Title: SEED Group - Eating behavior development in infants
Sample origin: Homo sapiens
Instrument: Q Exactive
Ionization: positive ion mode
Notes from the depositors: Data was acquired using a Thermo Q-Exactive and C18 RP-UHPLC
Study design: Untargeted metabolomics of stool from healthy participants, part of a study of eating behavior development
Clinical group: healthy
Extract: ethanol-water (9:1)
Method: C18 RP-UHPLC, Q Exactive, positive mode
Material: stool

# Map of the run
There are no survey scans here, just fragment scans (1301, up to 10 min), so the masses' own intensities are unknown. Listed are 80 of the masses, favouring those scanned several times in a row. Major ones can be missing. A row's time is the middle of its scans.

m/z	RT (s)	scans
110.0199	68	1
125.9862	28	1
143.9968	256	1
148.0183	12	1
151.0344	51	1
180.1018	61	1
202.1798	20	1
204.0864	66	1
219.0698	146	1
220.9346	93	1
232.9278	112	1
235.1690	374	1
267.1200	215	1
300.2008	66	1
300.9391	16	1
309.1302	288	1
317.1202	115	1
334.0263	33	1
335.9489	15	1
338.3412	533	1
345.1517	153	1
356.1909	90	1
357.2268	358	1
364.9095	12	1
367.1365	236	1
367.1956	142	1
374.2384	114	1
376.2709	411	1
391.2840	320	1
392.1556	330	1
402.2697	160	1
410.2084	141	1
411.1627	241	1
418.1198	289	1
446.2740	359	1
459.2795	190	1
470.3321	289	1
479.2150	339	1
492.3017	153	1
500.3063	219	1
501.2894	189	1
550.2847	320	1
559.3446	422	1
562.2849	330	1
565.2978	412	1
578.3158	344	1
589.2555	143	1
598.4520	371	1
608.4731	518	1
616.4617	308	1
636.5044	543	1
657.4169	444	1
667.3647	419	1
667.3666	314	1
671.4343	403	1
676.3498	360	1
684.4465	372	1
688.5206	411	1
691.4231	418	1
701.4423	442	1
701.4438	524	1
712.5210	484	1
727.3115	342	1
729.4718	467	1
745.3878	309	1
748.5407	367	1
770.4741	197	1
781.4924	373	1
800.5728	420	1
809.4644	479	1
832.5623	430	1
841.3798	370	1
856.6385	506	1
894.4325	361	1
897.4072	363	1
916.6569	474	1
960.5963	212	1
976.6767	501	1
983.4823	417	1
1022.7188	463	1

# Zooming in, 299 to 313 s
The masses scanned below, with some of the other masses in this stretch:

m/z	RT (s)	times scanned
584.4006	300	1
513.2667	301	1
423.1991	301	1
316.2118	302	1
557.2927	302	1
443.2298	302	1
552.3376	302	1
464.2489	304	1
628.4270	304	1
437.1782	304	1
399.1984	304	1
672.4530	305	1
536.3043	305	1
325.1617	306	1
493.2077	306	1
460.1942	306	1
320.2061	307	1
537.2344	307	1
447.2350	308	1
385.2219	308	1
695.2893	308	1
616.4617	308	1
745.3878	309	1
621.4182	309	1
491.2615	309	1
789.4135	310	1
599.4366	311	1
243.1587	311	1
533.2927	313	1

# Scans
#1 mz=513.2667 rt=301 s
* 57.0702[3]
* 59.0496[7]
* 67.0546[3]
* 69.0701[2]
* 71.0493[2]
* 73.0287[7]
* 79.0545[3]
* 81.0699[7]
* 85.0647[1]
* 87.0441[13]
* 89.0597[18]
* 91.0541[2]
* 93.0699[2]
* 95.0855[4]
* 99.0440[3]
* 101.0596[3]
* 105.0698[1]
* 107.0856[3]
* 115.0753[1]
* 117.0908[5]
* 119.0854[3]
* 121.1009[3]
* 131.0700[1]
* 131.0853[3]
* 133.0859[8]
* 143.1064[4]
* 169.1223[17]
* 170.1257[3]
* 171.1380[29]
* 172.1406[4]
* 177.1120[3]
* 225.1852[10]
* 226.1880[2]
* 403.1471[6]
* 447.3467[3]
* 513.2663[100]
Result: Tentative composition C25H38N4NaO6+. The call may need more than this one scan.
Peak assignments:
- 57.0702: C4H9+
- 59.0496: C3H7O+
- 67.0546: C5H7+
- 69.0701: C5H9+
- 71.0493: C4H7O+
- 73.0287: C3H5O2+
- 79.0545: C6H7+
- 81.0699: C6H9+
- 85.0647: C5H9O+
- 87.0441: C4H7O2+
- 91.0541: C7H7+
- 93.0699: C7H9+
- 95.0855: C7H11+
- 99.0440: C5H7O2+
- 101.0596: C5H9O2+
- 105.0698: C8H9+
- 107.0856: C8H11+
- 115.0753: C6H11O2+
- 117.0908: C6H13O2+
- 119.0854: C9H11+
- 121.1009: C9H13+
- 131.0700: C6H11O3+
- 131.0853: C10H11+
- 143.1064: C8H15O2+
- 169.1223: C10H17O2+
- 171.1380: C10H19O2+
- 225.1852: C14H25O2+
- 513.2663: precursor

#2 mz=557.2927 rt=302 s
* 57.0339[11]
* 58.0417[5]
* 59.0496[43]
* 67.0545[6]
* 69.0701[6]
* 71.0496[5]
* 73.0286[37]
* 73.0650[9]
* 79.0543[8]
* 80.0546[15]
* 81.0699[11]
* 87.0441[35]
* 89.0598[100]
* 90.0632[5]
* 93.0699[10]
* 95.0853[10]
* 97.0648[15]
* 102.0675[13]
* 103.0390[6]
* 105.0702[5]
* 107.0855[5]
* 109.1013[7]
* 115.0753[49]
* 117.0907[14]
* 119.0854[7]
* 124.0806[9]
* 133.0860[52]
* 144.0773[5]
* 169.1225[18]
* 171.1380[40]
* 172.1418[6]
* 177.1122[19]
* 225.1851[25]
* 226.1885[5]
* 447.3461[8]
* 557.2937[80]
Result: Tentative composition C26H46NaO11+. Another ion of the same compound would help confirm this.
Peak assignments:
- 57.0339: C3H5O+
- 59.0496: C3H7O+
- 67.0545: C5H7+
- 69.0701: C5H9+
- 71.0496: C4H7O+
- 73.0286: C3H5O2+
- 73.0650: C4H9O+
- 79.0543: C6H7+
- 81.0699: C6H9+
- 87.0441: C4H7O2+
- 89.0598: C4H9O2+
- 93.0699: C7H9+
- 95.0853: C7H11+
- 97.0648: C6H9O+
- 103.0390: C4H7O3+
- 105.0702: C8H9+
- 107.0855: C8H11+
- 109.1013: C8H13+
- 115.0753: C6H11O2+
- 117.0907: C6H13O2+
- 119.0854: C9H11+
- 169.1225: C10H17O2+
- 171.1380: C10H19O2+
- 177.1122: C8H17O4+
- 225.1851: C14H25O2+
- 557.2937: precursor

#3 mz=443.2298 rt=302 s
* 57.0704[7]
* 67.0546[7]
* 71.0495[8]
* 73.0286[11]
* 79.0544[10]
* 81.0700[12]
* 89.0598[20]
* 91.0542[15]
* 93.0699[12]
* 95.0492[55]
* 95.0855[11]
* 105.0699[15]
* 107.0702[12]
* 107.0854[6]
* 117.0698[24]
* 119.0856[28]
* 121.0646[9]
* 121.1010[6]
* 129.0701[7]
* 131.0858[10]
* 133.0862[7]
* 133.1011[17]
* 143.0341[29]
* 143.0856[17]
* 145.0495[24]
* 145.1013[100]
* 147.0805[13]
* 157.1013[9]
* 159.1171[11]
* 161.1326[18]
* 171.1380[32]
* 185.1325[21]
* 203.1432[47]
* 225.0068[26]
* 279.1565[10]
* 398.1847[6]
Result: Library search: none. No formula scored well. Low-mass fragments fit 171.1380 C10H19O2+, 161.1326 C12H17+, 159.1171 C12H15+, 157.1013 C12H13+, 145.1013 C11H13+, 145.0495 C6H9O4+, 143.0856 C11H11+, 143.0341 C6H7O4+, 131.0858 C10H11+, 129.0701 C10H9+, 121.1010 C9H13+, 121.0646 C8H9O+, 119.0856 C9H11+, 117.0698 C9H9+, 107.0854 C8H11+, 107.0702 C4H11O3+, 105.0699 C8H9+, 95.0855 C7H11+, 95.0492 C6H7O+, 93.0699 C7H9+, 91.0542 C7H7+, 89.0598 C4H9O2+, 81.0700 C6H9+, 79.0544 C6H7+, 73.0286 C3H5O2+, 71.0495 C4H7O+, 67.0546 C5H7+, 57.0704 C4H9+. Possible markers: 91.0542 (benzyl or tropylium), 89.0598 (polyethylene glycol unit).

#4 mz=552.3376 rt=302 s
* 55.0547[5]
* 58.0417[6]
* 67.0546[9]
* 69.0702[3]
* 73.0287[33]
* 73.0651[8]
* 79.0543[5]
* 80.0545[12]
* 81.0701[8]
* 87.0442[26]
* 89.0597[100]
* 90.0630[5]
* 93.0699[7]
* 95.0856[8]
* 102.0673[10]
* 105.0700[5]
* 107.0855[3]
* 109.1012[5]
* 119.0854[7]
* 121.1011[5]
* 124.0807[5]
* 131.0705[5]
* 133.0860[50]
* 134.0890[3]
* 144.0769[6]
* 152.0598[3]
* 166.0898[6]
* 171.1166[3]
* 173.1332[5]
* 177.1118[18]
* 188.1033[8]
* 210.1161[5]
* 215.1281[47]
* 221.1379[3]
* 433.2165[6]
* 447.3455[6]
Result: Ion C26H50NO11+, likely [M+NH4]+ of C26H46O11; structure open.
Peak assignments:
- 55.0547: C4H7+
- 67.0546: C5H7+
- 73.0287: C3H5O2+
- 73.0651: C4H9O+
- 79.0543: C6H7+
- 81.0701: C6H9+
- 87.0442: C4H7O2+
- 89.0597: C4H9O2+
- 93.0699: C7H9+
- 95.0856: C7H11+
- 105.0700: C8H9+
- 109.1012: C8H13+
- 119.0854: C9H11+
- 121.1011: C9H13+
- 131.0705: C6H11O3+
- 173.1332: C13H17+
- 177.1118: C8H17O4+
- 215.1281: C11H19O4+

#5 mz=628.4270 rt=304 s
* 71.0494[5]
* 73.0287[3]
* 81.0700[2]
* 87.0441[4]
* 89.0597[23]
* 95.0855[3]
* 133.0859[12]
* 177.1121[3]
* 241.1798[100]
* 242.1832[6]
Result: Ion C30H62NO12+, likely [M+NH4]+ of C30H58O12; structure open.
Peak assignments:
- 71.0494: C4H7O+
- 89.0597: C4H9O2+
- 241.1798: C14H25O3+

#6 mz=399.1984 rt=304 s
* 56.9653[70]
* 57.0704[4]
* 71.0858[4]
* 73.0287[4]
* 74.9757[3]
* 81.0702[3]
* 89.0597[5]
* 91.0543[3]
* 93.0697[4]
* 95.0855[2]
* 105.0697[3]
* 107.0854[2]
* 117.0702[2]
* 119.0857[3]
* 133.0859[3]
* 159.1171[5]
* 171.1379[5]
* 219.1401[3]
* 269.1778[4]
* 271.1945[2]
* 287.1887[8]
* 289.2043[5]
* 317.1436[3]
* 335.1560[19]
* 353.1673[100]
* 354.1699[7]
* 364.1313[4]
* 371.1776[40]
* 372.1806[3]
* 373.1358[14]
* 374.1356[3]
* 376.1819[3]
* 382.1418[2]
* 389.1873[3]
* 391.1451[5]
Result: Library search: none. No formula scored well. Low-mass fragments fit 171.1379 C10H19O2+, 89.0597 C4H9O2+.

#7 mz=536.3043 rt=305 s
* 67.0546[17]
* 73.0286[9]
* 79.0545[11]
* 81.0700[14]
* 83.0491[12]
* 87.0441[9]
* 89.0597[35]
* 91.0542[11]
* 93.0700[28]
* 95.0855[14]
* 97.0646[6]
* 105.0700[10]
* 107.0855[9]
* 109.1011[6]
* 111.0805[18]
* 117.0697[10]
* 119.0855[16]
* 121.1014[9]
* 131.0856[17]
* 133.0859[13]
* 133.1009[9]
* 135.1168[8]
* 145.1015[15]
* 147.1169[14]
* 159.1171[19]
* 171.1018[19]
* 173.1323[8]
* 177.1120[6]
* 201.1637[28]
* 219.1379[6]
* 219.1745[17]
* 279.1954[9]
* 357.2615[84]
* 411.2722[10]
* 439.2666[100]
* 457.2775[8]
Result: Ion C25H46NO11+, likely [M+NH4]+ of C25H42O11; structure open.
Peak assignments:
- 67.0546: C5H7+
- 73.0286: C3H5O2+
- 79.0545: C6H7+
- 81.0700: C6H9+
- 83.0491: C5H7O+
- 87.0441: C4H7O2+
- 89.0597: C4H9O2+
- 91.0542: C7H7+
- 93.0700: C7H9+
- 95.0855: C7H11+
- 97.0646: C6H9O+
- 105.0700: C8H9+
- 107.0855: C8H11+
- 109.1011: C8H13+
- 111.0805: C7H11O+
- 117.0697: C9H9+
- 119.0855: C9H11+
- 121.1014: C9H13+
- 131.0856: C10H11+
- 135.1168: C10H15+
- 145.1015: C11H13+
- 147.1169: C11H15+
- 159.1171: C12H15+
- 171.1018: C9H15O3+
- 173.1323: C13H17+
- 177.1120: C8H17O4+
- 201.1637: C15H21+
- 219.1379: C14H19O2+
- 219.1745: C15H23O+
- 279.1954: C17H27O3+

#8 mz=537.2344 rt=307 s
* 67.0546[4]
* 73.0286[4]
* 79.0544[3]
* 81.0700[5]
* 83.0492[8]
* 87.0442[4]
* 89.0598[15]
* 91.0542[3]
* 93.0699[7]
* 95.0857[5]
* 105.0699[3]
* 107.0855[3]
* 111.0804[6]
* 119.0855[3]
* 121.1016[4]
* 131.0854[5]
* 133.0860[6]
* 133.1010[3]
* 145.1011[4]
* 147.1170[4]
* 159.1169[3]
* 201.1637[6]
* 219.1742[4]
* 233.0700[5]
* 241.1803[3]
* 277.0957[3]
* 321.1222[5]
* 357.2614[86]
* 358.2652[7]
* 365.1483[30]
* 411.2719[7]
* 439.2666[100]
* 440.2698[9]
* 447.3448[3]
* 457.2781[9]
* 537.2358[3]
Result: Ion C22H42NaO11S+, likely [M+Na]+ of C22H42O11S; structure open.
Candidates for C22H42O11S [M+Na]+, with the chance of each:
- 10% CCCCCCCCCCOCCOCCOCCOCCOC(=O)CC(C(=O)O)S(=O)(=O)O (in silico)
- 6% CCCCCCCCCCOCCOCCOCCOCCOC(=O)C(CC(=O)O)S(=O)(=O)O (in silico)
- 4% O=C(CC(C(=O)O)S(=O)(=O)O)OCCCCCCCCCCCCOCCOCCOCCO
- 80% other
Peak assignments:
- 81.0700: C6H9+
- 83.0492: C5H7O+
- 87.0442: C4H7O2+
- 89.0598: C4H9O2+
- 93.0699: C7H9+
- 95.0857: C7H11+
- 111.0804: C7H11O+
- 131.0854: C10H11+
- 145.1011: C11H13+
- 201.1637: C15H21+
- 357.2614: C18H38NaO5+
- 411.2719: C21H40NaO6+
- 439.2666: C22H40NaO7+ (loss of H2O4S)
- 457.2781: C22H42NaO8+ (loss of SO3)
- 537.2358: precursor

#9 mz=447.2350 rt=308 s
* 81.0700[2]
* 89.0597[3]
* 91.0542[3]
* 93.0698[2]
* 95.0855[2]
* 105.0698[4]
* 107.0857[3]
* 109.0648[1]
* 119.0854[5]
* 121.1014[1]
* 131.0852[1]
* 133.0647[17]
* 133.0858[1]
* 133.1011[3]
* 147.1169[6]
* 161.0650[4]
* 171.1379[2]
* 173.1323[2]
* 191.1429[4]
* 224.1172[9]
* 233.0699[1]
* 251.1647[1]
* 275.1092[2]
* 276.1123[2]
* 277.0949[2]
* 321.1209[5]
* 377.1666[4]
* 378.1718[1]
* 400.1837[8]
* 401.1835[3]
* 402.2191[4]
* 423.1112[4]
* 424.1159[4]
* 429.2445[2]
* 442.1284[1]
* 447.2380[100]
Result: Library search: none. No formula scored well. Low-mass fragments fit 173.1323 C13H17+, 171.1379 C10H19O2+, 147.1169 C11H15+, 121.1014 C9H13+, 119.0854 C9H11+, 107.0857 C8H11+, 105.0698 C8H9+, 95.0855 C7H11+, 93.0698 C7H9+, 91.0542 C7H7+, 89.0597 C4H9O2+, 81.0700 C6H9+. Possible markers: 91.0542 (benzyl or tropylium), 89.0597 (polyethylene glycol unit).

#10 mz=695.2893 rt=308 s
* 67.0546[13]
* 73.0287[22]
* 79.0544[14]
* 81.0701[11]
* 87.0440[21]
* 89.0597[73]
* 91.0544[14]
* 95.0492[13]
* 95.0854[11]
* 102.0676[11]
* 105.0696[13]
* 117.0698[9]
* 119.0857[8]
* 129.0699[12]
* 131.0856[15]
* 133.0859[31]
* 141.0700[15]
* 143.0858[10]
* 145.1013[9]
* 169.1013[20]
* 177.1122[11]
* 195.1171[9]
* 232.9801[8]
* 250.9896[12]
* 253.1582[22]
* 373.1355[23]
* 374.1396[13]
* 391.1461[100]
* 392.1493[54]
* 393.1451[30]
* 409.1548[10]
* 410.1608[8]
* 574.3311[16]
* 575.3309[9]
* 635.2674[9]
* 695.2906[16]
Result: Tentative composition C32H48NaO15+. Another ion of the same compound would help confirm this.
Peak assignments:
- 67.0546: C5H7+
- 73.0287: C3H5O2+
- 79.0544: C6H7+
- 81.0701: C6H9+
- 87.0440: C4H7O2+
- 89.0597: C4H9O2+
- 91.0544: C7H7+
- 95.0492: C6H7O+
- 95.0854: C7H11+
- 105.0696: C8H9+
- 117.0698: C9H9+
- 119.0857: C9H11+
- 129.0699: C10H9+
- 131.0856: C10H11+
- 141.0700: C11H9+
- 143.0858: C11H11+
- 145.1013: C11H13+
- 169.1013: C13H13+
- 177.1122: C8H17O4+
- 195.1171: C15H15+
- 253.1582: C18H21O+
- 409.1548: C13H29O14+
- 635.2674: C30H44NaO13+ (loss of C2H4O2)
- 695.2906: precursor

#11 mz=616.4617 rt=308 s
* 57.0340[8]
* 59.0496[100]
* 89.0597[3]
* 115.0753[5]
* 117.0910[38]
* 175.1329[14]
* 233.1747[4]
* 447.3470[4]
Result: [M+NH4]+ of C30H62O11, probably PPG (10), CC(O)COC(C)COC(C)COC(C)COC(C)COC(C)COC(C)COC(C)COC(C)COC(C)CO.
Candidates for C30H62O11 [M+NH4]+, with the chance of each:
- 81% PPG (10), CC(O)COC(C)COC(C)COC(C)COC(C)COC(C)COC(C)COC(C)COC(C)COC(C)CO
- 6% CC(O)COC(C)COC(C)COC(C)COC(C)COCC(C)OCC(C)OCC(C)OCC(C)OCC(C)O
- 13% other
Peak assignments:
- 57.0340: C3H5O+
- 59.0496: C3H7O+
- 115.0753: C6H11O2+
- 117.0910: C6H13O2+
- 175.1329: C9H19O3+

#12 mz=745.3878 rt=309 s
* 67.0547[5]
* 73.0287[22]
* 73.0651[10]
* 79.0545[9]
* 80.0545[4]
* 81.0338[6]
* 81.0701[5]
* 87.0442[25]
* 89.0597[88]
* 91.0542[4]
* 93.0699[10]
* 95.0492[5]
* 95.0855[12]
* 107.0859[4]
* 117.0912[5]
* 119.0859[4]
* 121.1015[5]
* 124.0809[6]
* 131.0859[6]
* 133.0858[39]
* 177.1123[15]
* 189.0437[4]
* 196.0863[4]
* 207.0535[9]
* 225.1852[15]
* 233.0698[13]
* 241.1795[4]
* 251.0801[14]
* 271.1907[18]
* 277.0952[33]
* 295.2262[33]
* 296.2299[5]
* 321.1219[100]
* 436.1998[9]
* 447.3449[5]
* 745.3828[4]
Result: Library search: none. No formula scored well. Low-mass fragments fit 131.0859 C10H11+, 95.0855 C7H11+, 95.0492 C6H7O+, 93.0699 C7H9+, 89.0597 C4H9O2+, 87.0442 C4H7O2+, 81.0338 C5H5O+, 79.0545 C6H7+, 73.0651 C4H9O+, 73.0287 C3H5O2+, 67.0547 C5H7+. Possible markers: 89.0597 (polyethylene glycol unit).

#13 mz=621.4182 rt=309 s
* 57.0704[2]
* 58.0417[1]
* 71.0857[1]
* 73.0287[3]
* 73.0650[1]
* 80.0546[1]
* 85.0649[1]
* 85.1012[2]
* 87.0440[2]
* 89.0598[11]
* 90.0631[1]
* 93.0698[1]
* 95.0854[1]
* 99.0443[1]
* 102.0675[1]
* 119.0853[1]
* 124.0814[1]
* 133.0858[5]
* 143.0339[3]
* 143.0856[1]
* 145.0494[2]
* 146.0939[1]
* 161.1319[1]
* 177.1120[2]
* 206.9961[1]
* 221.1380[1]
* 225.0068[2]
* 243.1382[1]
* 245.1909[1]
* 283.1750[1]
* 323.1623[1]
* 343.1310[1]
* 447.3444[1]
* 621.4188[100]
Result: Elutes with scan 11, and the two masses fit one molecule, C30H62O11, as [M+NH4]+ there and [M+Na]+ here. So this ion is probably C30H62NaO11+.
Candidates for C30H62O11 [M+Na]+, with the chance of each:
- 37% CCCCCCCCCCOCCOCCOCCOCCOCCOCCOCCOCCOCCOCCO
- 63% other
Peak assignments:
- 57.0704: C4H9+
- 71.0857: C5H11+
- 73.0287: C3H5O2+
- 73.0650: C4H9O+
- 85.0649: C5H9O+
- 85.1012: C6H13+
- 87.0440: C4H7O2+
- 89.0598: C4H9O2+
- 93.0698: C7H9+
- 95.0854: C7H11+
- 99.0443: C5H7O2+
- 119.0853: C9H11+
- 143.0339: C6H7O4+
- 143.0856: C11H11+
- 145.0494: C6H9O4+
- 161.1319: C12H17+
- 177.1120: C8H17O4+
- 221.1380: C10H21O5+
- 243.1382: C16H19O2+
- 245.1909: C17H25O+
- 283.1750: C12H27O7+
- 621.4188: precursor

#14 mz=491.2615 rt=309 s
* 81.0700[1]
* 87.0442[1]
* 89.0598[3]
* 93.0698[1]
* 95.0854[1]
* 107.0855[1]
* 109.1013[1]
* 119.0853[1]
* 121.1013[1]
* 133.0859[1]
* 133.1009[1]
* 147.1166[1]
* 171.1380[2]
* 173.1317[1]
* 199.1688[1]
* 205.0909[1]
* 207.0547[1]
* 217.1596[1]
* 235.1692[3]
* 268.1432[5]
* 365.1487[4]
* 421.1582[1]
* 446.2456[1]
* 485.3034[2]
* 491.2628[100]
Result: Tentative composition C25H40NaO8+. The call may need more than this one scan.
Peak assignments:
- 81.0700: C6H9+
- 87.0442: C4H7O2+
- 89.0598: C4H9O2+
- 93.0698: C7H9+
- 95.0854: C7H11+
- 107.0855: C8H11+
- 109.1013: C8H13+
- 119.0853: C9H11+
- 121.1013: C9H13+
- 147.1166: C11H15+
- 171.1380: C10H19O2+
- 173.1317: C13H17+
- 199.1688: C12H23O2+
- 217.1596: C15H21O+
- 235.1692: C15H23O2+
- 268.1432: C16H21NaO2+•
- 491.2628: precursor

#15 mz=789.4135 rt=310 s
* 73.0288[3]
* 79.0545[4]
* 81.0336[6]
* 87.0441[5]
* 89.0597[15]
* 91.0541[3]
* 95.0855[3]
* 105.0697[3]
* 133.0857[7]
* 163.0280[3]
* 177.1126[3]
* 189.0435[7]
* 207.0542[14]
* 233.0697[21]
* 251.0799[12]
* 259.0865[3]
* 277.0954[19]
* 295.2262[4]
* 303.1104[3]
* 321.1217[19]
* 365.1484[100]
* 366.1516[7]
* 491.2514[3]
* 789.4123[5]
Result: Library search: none. No formula scored well. Low-mass fragments fit 89.0597 C4H9O2+, 87.0441 C4H7O2+, 81.0336 C5H5O+.

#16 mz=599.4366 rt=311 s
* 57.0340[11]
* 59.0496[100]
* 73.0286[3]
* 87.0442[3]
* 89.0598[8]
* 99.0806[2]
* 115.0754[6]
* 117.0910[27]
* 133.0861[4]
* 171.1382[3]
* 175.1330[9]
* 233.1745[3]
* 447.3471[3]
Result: Comes out with scan 11, and the two masses fit one molecule, C30H62O11, as [M+NH4]+ there and [M+H]+ here. Without that clue: Tentatively CC(O)COC(C)COC(C)COC(C)COC(C)COCC(C)OCC(C)OCC(C)OCC(C)OCC(C)O or a related isomer (C30H62O11, [M+H]+).
Peak assignments:
- 57.0340: C3H5O+
- 59.0496: C3H7O+
- 89.0598: C4H9O2+
- 115.0754: C6H11O2+
- 117.0910: C6H13O2+
- 175.1330: C9H19O3+

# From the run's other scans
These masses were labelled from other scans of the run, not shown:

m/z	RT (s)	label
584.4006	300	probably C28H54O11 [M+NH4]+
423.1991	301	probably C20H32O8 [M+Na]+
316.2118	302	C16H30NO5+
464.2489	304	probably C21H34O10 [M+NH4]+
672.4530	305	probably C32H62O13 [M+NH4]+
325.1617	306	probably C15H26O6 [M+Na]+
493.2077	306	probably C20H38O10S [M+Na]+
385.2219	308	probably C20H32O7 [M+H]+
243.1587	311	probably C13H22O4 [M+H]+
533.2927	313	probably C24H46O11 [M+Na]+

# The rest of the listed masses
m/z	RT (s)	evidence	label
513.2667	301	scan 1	tentatively C25H38N4NaO6+
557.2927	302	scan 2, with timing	probably [M+Na]+ of the molecule that gives 552.3376 (C26H46O11)
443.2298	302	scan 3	unknown
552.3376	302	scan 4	probably C26H46O11 [M+NH4]+
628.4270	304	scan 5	probably C30H58O12 [M+NH4]+
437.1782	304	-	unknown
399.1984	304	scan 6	unknown
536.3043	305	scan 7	probably C25H42O11 [M+NH4]+
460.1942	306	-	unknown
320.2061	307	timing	probably [M+NH4]+ of the molecule that gives 325.1617 (C15H26O6)
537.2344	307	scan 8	probably C22H42O11S [M+Na]+
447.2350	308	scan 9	unknown
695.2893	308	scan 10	tentatively C32H48NaO15+
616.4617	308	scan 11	likely PPG (10), C30H62O11 [M+NH4]+, usually a lab contaminant
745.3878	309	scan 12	unknown
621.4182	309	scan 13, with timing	probably [M+Na]+ of the molecule that gives 616.4617 (likely PPG (10)), usually a lab contaminant
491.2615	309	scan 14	tentatively C25H40NaO8+
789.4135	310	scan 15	unknown
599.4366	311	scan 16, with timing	tentatively CC(O)COC(C)COC(C)COC(C)COC(C)COCC(C)OCC(C)OCC(C)OCC(C)OCC(C)O or an isomer, C30H62O11 [M+H]+, usually a lab contaminant, though it may just be [M+H]+ of the molecule that gives 616.4617 (likely PPG (10)), usually a lab contaminant

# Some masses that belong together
- At 302 s, 2 masses probably come from one molecule, C26H46O11: 552.3376 [M+NH4]+ and 557.2927 [M+Na]+.
- At 306 s, 2 masses probably come from one molecule, C15H26O6: 325.1617 [M+Na]+ and 320.2061 [M+NH4]+.
- At 308 s, 2 masses probably come from one molecule, likely PPG (10) (C30H62O11), usually a lab contaminant: 616.4617 [M+NH4]+ and 621.4182 [M+Na]+.